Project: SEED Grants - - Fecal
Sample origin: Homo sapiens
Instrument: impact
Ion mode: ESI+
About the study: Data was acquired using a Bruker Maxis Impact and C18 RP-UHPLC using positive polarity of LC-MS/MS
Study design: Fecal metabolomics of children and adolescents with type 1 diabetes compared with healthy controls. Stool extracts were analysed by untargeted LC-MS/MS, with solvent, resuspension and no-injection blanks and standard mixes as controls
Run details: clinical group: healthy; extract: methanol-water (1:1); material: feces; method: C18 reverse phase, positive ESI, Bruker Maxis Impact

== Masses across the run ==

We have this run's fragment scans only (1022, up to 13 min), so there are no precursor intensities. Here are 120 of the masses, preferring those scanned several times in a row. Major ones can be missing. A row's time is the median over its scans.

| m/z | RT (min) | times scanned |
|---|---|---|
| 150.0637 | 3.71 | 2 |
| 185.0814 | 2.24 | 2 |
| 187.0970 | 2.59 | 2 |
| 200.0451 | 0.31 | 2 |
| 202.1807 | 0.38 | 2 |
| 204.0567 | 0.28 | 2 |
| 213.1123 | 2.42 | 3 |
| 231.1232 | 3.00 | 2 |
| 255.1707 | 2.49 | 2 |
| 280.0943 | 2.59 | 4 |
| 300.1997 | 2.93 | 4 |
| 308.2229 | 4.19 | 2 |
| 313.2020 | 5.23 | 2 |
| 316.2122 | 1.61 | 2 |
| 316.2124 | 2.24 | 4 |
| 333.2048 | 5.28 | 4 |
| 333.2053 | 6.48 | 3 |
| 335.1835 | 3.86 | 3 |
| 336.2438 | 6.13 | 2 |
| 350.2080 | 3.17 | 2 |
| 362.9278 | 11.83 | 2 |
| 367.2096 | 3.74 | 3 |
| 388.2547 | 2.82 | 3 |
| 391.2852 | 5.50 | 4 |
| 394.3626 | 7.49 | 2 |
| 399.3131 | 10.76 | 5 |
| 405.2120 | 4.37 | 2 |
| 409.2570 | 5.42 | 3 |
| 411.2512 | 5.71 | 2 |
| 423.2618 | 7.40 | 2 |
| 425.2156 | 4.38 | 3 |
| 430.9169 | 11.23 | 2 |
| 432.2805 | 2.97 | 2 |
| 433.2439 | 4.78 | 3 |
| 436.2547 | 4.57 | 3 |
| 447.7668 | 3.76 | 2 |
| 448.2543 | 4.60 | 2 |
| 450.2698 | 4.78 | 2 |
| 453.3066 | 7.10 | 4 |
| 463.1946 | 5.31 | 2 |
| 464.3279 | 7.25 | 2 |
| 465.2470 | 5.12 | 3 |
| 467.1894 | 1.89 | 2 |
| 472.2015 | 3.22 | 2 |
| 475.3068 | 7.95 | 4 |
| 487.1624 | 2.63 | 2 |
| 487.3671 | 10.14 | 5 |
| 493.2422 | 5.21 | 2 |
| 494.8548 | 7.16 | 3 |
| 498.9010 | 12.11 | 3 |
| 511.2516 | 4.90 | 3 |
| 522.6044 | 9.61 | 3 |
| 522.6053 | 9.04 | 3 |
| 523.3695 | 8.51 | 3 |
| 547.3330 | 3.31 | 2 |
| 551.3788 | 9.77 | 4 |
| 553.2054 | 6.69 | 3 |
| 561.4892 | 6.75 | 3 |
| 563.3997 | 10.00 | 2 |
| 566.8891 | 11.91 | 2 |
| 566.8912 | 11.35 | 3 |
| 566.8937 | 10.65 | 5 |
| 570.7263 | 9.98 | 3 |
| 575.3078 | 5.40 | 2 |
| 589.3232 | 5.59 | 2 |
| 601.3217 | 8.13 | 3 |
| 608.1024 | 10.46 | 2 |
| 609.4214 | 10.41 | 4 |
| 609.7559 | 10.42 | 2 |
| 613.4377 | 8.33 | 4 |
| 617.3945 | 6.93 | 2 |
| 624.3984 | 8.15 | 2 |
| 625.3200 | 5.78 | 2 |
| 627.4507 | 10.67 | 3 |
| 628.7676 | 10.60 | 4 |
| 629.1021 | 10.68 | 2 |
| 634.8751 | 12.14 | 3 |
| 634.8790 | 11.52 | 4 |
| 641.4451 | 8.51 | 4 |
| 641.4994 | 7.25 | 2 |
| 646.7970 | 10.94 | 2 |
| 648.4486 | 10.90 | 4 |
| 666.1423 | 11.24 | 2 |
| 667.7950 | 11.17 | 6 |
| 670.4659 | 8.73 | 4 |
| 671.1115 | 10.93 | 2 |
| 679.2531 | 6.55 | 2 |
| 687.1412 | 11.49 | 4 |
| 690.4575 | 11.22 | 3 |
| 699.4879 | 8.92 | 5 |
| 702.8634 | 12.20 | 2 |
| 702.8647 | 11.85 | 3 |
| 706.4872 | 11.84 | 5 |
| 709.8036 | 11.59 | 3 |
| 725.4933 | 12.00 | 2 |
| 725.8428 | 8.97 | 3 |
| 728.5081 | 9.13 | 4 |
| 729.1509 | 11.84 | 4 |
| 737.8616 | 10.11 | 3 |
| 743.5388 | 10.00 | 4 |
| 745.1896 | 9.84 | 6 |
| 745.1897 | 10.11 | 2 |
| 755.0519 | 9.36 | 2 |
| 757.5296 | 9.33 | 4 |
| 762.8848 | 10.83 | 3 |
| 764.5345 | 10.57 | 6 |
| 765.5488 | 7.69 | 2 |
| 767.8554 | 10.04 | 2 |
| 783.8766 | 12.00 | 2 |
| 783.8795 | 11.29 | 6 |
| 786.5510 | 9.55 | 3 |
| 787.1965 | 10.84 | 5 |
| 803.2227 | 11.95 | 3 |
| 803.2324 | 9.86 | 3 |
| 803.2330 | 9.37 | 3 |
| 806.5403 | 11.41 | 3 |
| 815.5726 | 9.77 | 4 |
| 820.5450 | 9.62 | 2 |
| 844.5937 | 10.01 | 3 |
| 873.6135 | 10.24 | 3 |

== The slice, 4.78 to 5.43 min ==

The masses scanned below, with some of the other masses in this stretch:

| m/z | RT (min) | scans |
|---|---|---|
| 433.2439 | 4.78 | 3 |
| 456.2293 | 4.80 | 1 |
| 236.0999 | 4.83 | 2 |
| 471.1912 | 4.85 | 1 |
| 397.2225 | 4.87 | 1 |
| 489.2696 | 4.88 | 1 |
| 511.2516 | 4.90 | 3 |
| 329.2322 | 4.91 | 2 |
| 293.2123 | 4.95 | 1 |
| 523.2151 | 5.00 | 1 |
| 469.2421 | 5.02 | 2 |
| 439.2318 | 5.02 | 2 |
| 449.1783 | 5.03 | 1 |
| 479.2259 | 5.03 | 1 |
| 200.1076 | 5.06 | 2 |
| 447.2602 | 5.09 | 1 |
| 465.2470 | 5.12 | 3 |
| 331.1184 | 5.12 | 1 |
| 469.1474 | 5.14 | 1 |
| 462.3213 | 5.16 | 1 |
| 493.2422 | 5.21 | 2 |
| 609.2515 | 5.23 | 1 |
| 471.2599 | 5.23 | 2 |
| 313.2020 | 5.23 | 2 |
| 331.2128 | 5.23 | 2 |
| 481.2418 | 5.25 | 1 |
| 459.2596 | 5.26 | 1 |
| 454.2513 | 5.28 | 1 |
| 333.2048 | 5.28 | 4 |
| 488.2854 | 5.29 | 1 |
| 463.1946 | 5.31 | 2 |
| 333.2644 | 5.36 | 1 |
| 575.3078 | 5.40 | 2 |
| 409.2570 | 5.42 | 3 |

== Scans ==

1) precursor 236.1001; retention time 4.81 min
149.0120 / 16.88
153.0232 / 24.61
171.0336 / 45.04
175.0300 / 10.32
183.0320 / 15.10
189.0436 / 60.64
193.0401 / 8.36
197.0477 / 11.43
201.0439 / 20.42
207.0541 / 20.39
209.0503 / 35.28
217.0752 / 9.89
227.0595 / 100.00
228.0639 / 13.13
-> Probably not a sample metabolite as such: calcium adduct ion, CaC8H22NO2S+.

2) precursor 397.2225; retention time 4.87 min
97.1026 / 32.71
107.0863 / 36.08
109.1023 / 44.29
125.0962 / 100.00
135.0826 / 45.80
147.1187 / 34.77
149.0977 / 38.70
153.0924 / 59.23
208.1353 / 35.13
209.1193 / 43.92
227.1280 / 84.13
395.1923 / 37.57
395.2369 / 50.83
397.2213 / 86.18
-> Best ion formula, uncertain: C21H33O7+.

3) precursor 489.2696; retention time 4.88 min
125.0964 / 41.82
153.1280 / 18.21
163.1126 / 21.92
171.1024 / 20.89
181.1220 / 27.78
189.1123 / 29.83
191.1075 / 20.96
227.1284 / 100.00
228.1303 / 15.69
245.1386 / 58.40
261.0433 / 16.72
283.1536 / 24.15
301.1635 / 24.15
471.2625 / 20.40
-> Best ion formula, uncertain: C24H41O10+.
Peak assignments: 125.0964 C8H13O+; 153.1280 C10H17O+; 163.1126 C11H15O+; 171.1024 C9H15O3+; 181.1220 C11H17O2+; 189.1123 C9H17O4+; 191.1075 C12H15O2+; 227.1284 C12H19O4+; 245.1386 C12H21O5+; 283.1536 C15H23O5+; 471.2625 C24H39O9+ (H2O lost)

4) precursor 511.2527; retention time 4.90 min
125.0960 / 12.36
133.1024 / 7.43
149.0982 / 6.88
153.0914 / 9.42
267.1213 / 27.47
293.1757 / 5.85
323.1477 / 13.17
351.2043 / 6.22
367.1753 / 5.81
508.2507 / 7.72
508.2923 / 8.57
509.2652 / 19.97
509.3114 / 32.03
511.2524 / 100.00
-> Best ion formula, uncertain: C24H40NaO10+.
Peak assignments: 125.0960 C8H13O+; 133.1024 C10H13+; 153.0914 C9H13O2+; 267.1213 C12H20NaO5+; 293.1757 C17H25O4+; 323.1477 C15H24NaO6+; 351.2043 C16H31O8+; 511.2524 C24H40NaO10+ precursor

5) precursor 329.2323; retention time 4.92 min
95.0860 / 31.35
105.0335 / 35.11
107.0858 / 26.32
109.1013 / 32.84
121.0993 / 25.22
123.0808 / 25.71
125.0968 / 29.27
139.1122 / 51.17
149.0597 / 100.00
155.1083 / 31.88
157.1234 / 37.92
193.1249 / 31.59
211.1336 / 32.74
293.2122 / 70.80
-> A weak lead: FA 18:2;O3, C18H32O5, [M+H]+.
Peak assignments: 95.0860 C7H11+; 105.0335 C7H5O+; 107.0858 C8H11+; 109.1013 C8H13+; 123.0808 C8H11O+; 125.0968 C8H13O+; 139.1122 C9H15O+; 149.0597 C9H9O2+; 157.1234 C9H17O2+; 211.1336 C12H19O3+; 293.2122 C18H29O3+ (2 H2O lost)

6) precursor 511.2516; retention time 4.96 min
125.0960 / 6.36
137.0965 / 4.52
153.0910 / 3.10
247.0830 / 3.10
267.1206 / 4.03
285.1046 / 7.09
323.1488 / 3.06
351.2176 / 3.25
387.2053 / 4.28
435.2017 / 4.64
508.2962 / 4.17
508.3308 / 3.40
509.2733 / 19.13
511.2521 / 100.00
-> Best ion formula, uncertain: C24H40NaO10+. A better scan would help confirm this.

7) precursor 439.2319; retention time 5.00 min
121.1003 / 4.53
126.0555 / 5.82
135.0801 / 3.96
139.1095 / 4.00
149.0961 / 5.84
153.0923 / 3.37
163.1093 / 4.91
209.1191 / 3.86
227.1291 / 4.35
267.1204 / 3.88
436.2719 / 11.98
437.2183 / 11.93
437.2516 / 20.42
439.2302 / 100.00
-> Fragments with one fitting formula: 153.0923 C9H13O2+, 126.0555 C6H8NO2+.

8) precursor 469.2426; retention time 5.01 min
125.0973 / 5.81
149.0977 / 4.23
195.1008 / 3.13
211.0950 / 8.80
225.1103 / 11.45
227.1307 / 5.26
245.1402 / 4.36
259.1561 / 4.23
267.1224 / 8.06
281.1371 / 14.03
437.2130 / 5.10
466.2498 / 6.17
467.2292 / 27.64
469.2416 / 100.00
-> Best ion formula, uncertain: C22H38NaO9+. Another ion of the same compound would help confirm this.
Peak assignments: 125.0973 C8H13O+; 195.1008 C9H16NaO3+; 211.0950 C9H16NaO4+; 225.1103 C10H18NaO4+; 245.1402 C12H21O5+; 259.1561 C13H23O5+; 281.1371 C13H22NaO5+; 469.2416 C22H38NaO9+ precursor

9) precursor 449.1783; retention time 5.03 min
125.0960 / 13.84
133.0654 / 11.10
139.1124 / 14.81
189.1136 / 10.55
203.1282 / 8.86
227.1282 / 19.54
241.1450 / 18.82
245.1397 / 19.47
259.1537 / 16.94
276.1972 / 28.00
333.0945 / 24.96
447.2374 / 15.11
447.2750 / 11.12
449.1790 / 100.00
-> Fragments with one fitting formula: 139.1124 C9H15O+. Tentative formulas, best first: C18H29N2O11+, score 0.27.

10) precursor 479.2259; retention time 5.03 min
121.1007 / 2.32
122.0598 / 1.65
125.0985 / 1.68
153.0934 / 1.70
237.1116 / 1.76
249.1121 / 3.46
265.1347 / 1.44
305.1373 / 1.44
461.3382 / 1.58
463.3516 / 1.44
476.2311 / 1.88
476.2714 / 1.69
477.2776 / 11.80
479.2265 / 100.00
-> No confident match or formula.

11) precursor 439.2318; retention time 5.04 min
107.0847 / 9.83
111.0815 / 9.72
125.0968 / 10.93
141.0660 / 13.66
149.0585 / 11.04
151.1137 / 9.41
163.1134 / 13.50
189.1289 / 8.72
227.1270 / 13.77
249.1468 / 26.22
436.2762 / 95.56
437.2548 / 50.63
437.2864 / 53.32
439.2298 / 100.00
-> Best ion formula, uncertain: C21H36NaO8+. The call may need more than this one scan. Much of the strong signal is not assigned to this ion.

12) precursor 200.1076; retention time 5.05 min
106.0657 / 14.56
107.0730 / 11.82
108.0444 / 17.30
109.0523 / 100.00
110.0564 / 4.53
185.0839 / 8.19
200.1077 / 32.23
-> Tentatively 3-(4-methylanilino)phenol, Cc1ccc(Nc2cccc(O)c2)cc1 or a related isomer (C13H13NO, [M+H]+).
Peak assignments: 106.0657 C7H8N+ (C6H6O lost); 107.0730 C7H9N+•; 108.0444 C6H6NO+ (C7H8 lost); 109.0523 C6H7NO+•; 200.1077 C13H14NO+ precursor

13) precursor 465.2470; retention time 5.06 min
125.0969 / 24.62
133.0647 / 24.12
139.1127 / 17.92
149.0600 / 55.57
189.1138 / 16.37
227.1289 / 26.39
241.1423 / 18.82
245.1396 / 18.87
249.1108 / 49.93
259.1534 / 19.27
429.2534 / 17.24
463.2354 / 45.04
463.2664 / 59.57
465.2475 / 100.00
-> Fragments with one fitting formula: 139.1127 C9H15O+, 125.0969 C8H13O+.

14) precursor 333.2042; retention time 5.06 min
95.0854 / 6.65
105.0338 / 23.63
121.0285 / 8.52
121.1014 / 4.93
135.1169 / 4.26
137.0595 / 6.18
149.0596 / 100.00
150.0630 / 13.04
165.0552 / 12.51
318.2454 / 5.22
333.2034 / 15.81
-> Best ion formula, uncertain: C18H30NaO4+. Another ion of the same compound would help confirm this.
Peak assignments: 95.0854 C7H11+; 105.0338 C7H5O+; 121.0285 C7H5O2+; 121.1014 C9H13+; 135.1169 C10H15+; 137.0595 C8H9O2+; 149.0596 C9H9O2+; 165.0552 C9H9O3+; 333.2034 C18H30NaO4+ precursor

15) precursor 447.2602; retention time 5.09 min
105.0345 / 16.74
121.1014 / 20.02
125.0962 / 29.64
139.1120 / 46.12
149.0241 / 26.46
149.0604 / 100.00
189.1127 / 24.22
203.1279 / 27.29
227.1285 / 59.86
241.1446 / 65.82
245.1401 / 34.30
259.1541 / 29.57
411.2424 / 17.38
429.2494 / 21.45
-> Best ion formula, uncertain: C22H39O9+.
Peak assignments: 105.0345 C7H5O+; 121.1014 C9H13+; 125.0962 C8H13O+; 139.1120 C9H15O+; 149.0241 C8H5O3+; 149.0604 C9H9O2+; 189.1127 C9H17O4+; 203.1279 C10H19O4+; 227.1285 C12H19O4+; 241.1446 C13H21O4+; 245.1401 C12H21O5+; 259.1541 C13H23O5+; 429.2494 C22H37O8+ (H2O lost)

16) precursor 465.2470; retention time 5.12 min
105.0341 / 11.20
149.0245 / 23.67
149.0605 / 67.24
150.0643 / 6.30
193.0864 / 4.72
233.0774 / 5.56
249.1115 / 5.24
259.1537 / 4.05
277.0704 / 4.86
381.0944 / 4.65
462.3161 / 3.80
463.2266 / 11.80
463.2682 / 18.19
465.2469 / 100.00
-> Best ion formula, uncertain: C23H38NaO8+.
Chance of each structure for C23H38O8 [M+Na]+: CCCCOCCOCCOCCOCCOCCOCCOC(=O)c1ccccc1, p=0.48; none of these, p=0.52
Peak assignments: 105.0341 C7H5O+; 149.0245 C8H5O3+; 149.0605 C9H9O2+; 193.0864 C11H13O3+; 249.1115 C12H18NaO4+; 277.0704 C12H14NaO6+; 465.2469 C23H38NaO8+ precursor

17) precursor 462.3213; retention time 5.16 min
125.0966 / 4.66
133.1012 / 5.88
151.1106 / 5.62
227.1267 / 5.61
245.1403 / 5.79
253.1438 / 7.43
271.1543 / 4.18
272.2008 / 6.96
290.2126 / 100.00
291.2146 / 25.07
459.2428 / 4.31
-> Best ion formula, uncertain: C27H44NO5+.
Peak assignments: 125.0966 C8H13O+; 133.1012 C10H13+; 245.1403 C12H21O5+; 253.1438 C14H21O4+; 271.1543 C14H23O5+; 272.2008 C18H26NO+; 290.2126 C18H28NO2+

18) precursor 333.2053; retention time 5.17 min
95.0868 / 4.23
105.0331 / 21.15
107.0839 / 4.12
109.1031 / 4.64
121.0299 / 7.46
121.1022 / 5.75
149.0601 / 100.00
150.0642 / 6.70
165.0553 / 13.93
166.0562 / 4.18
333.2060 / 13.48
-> Best ion formula, uncertain: C20H29O4+. The call may need more than this one scan.
Chance of each structure for C20H28O4 [M+H]+: CC(C)(O)c1ccc2c(c1)C(O)CC1C(C)(C(=O)O)CCCC21C, p=0.09; CC12CCC3C(C(C(=O)O)C=C4CC(O)CCC43C)C1CCC2=O, p=0.03; none of these, p=0.88
Peak assignments: 95.0868 C7H11+; 105.0331 C7H5O+; 121.0299 C7H5O2+; 121.1022 C9H13+; 149.0601 C9H9O2+; 165.0553 C9H9O3+; 333.2060 C20H29O4+ precursor

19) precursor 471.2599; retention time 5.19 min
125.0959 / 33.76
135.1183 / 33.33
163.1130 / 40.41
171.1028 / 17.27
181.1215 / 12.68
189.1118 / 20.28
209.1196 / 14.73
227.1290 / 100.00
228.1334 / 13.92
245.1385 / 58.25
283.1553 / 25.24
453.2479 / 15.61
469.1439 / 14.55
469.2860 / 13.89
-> Ion C24H39O9+, likely [M+H]+ of C24H38O9; structure open.
Peak assignments: 125.0959 C8H13O+; 135.1183 C10H15+; 163.1130 C11H15O+; 171.1028 C9H15O3+; 189.1118 C9H17O4+; 227.1290 C12H19O4+; 245.1385 C12H21O5+; 283.1553 C15H23O5+; 453.2479 C24H37O8+ (H2O lost)

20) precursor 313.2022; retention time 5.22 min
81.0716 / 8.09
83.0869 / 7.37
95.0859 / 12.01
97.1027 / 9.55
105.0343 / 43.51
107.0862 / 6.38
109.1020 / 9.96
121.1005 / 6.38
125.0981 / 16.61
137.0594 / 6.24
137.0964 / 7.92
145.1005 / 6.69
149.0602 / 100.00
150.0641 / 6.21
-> Best ion formula, uncertain: C17H29O5+. A better scan would help confirm this.
Peak assignments: 95.0859 C7H11+; 105.0343 C7H5O+; 107.0862 C8H11+; 109.1020 C8H13+; 137.0594 C8H9O2+; 137.0964 C9H13O+; 149.0602 C9H9O2+

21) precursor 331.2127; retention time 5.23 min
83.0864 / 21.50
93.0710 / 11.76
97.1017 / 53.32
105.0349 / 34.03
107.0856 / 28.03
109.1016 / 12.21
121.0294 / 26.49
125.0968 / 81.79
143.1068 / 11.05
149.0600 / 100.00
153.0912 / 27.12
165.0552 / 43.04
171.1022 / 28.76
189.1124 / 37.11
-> Best ion formula, uncertain: C17H31O6+. Another ion of the same compound would help confirm this.
Peak assignments: 83.0864 C6H11+; 93.0710 C7H9+; 97.1017 C7H13+; 107.0856 C8H11+; 109.1016 C8H13+; 121.0294 C7H5O2+; 125.0968 C8H13O+; 143.1068 C8H15O2+; 149.0600 C9H9O2+; 153.0912 C9H13O2+; 165.0552 C9H9O3+; 171.1022 C9H15O3+; 189.1124 C9H17O4+

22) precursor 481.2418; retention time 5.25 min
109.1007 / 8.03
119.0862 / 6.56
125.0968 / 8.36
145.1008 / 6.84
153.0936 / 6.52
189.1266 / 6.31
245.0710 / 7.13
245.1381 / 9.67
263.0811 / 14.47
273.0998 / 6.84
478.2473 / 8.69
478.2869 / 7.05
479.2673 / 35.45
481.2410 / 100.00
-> Fragments with one fitting formula: 145.1008 C11H13+, 125.0968 C8H13O+, 119.0862 C9H11+, 109.1007 C8H13+.

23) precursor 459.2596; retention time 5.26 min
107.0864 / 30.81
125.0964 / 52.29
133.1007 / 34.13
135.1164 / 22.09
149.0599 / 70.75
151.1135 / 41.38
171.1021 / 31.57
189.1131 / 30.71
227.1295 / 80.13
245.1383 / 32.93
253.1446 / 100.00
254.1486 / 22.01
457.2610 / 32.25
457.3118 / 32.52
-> Fragments with one fitting formula: 135.1164 C10H15+, 107.0864 C8H11+.

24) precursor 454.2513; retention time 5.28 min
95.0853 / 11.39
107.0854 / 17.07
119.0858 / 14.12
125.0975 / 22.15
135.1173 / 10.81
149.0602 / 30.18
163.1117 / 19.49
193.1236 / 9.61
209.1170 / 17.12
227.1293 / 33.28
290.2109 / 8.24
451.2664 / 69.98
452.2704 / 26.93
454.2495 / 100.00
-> Fragments with one fitting formula: 135.1173 C10H15+, 125.0975 C8H13O+, 119.0858 C9H11+, 107.0854 C8H11+, 95.0853 C7H11+.

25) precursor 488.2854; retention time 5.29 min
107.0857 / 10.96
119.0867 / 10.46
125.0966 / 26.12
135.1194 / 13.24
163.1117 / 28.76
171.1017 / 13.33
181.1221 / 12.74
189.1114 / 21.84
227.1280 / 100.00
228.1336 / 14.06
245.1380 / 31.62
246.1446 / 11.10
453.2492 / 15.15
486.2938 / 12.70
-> Appears at about the same time as scan 19, and the two masses fit one molecule, C24H38O9, as [M+H]+ there and [M+NH4]+ here. That would make the ion C24H42NO9+.
Peak assignments: 107.0857 C8H11+; 119.0867 C9H11+; 125.0966 C8H13O+; 163.1117 C11H15O+; 171.1017 C9H15O3+; 181.1221 C11H17O2+; 227.1280 C12H19O4+; 245.1380 C12H21O5+; 453.2492 C24H37O8+ (H2O + NH3 lost)

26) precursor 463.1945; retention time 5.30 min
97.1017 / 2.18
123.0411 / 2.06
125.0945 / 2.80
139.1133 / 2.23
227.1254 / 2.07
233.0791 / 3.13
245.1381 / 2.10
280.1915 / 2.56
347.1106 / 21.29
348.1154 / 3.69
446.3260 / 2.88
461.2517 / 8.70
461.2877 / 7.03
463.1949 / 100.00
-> Best ion formula, uncertain: C22H32NaO9+.
Peak assignments: 97.1017 C7H13+; 125.0945 C6H14NaO+; 227.1254 C10H20NaO4+; 233.0791 C11H14NaO4+; 347.1106 C16H20NaO7+; 463.1949 C22H32NaO9+ precursor

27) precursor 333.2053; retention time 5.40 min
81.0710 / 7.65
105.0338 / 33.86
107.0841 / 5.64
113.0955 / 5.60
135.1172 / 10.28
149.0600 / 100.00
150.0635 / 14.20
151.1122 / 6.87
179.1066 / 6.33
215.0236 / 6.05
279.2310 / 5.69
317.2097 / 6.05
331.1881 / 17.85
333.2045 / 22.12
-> Best ion formula, uncertain: C20H29O4+. A better scan would help confirm this.
Peak assignments: 81.0710 C6H9+; 105.0338 C7H5O+; 135.1172 C10H15+; 149.0600 C9H9O2+; 151.1122 C10H15O+; 179.1066 C11H15O2+; 333.2045 C20H29O4+ precursor

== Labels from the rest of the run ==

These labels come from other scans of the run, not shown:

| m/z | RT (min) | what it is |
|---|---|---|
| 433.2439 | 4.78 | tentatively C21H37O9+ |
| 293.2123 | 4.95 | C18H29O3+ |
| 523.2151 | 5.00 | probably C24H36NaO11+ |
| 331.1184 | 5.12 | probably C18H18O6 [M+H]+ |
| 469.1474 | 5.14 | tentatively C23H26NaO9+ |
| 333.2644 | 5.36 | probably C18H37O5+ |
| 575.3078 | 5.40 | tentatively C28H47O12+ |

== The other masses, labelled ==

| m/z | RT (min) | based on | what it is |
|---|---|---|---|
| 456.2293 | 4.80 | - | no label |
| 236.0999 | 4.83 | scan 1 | probably a calcium adduct ion |
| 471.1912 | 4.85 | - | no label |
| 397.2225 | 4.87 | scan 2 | tentatively C21H33O7+ |
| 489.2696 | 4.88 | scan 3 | tentatively C24H41O10+ |
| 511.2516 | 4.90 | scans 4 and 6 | tentatively C24H40NaO10+ |
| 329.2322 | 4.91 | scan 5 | tentatively FA 18:2;O3, C18H32O5 [M+H]+ |
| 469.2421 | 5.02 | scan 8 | tentatively C22H38NaO9+ |
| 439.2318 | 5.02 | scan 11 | tentatively C21H36NaO8+ (the spectrum may be mixed) |
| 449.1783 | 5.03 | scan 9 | no label |
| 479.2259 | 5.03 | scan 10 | no label |
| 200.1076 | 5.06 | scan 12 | tentatively 3-(4-methylanilino)phenol or an isomer, C13H13NO [M+H]+ |
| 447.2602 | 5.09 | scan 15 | tentatively C22H39O9+ |
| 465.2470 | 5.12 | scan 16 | tentatively C23H38NaO8+ |
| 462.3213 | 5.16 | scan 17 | tentatively C27H44NO5+ |
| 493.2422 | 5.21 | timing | probably [M+Na]+ of the molecule that gives 471.2599 (C24H38O9) |
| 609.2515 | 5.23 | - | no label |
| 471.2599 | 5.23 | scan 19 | probably C24H38O9 [M+H]+ |
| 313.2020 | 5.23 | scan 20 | tentatively C17H29O5+ |
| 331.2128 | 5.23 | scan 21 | tentatively C17H31O6+ |
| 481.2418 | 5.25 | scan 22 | no label |
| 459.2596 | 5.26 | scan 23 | no label |
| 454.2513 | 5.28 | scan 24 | no label |
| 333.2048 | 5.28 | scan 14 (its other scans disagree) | tentatively C18H30NaO4+ |
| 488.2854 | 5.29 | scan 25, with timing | probably [M+NH4]+ of the molecule that gives 471.2599 (C24H38O9) |
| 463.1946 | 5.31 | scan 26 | tentatively C22H32NaO9+ |
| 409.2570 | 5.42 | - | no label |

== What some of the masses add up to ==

- At 5.23 min, 3 masses probably come from one molecule, C24H38O9: 471.2599 [M+H]+, 493.2422 [M+Na]+ and 488.2854 [M+NH4]+.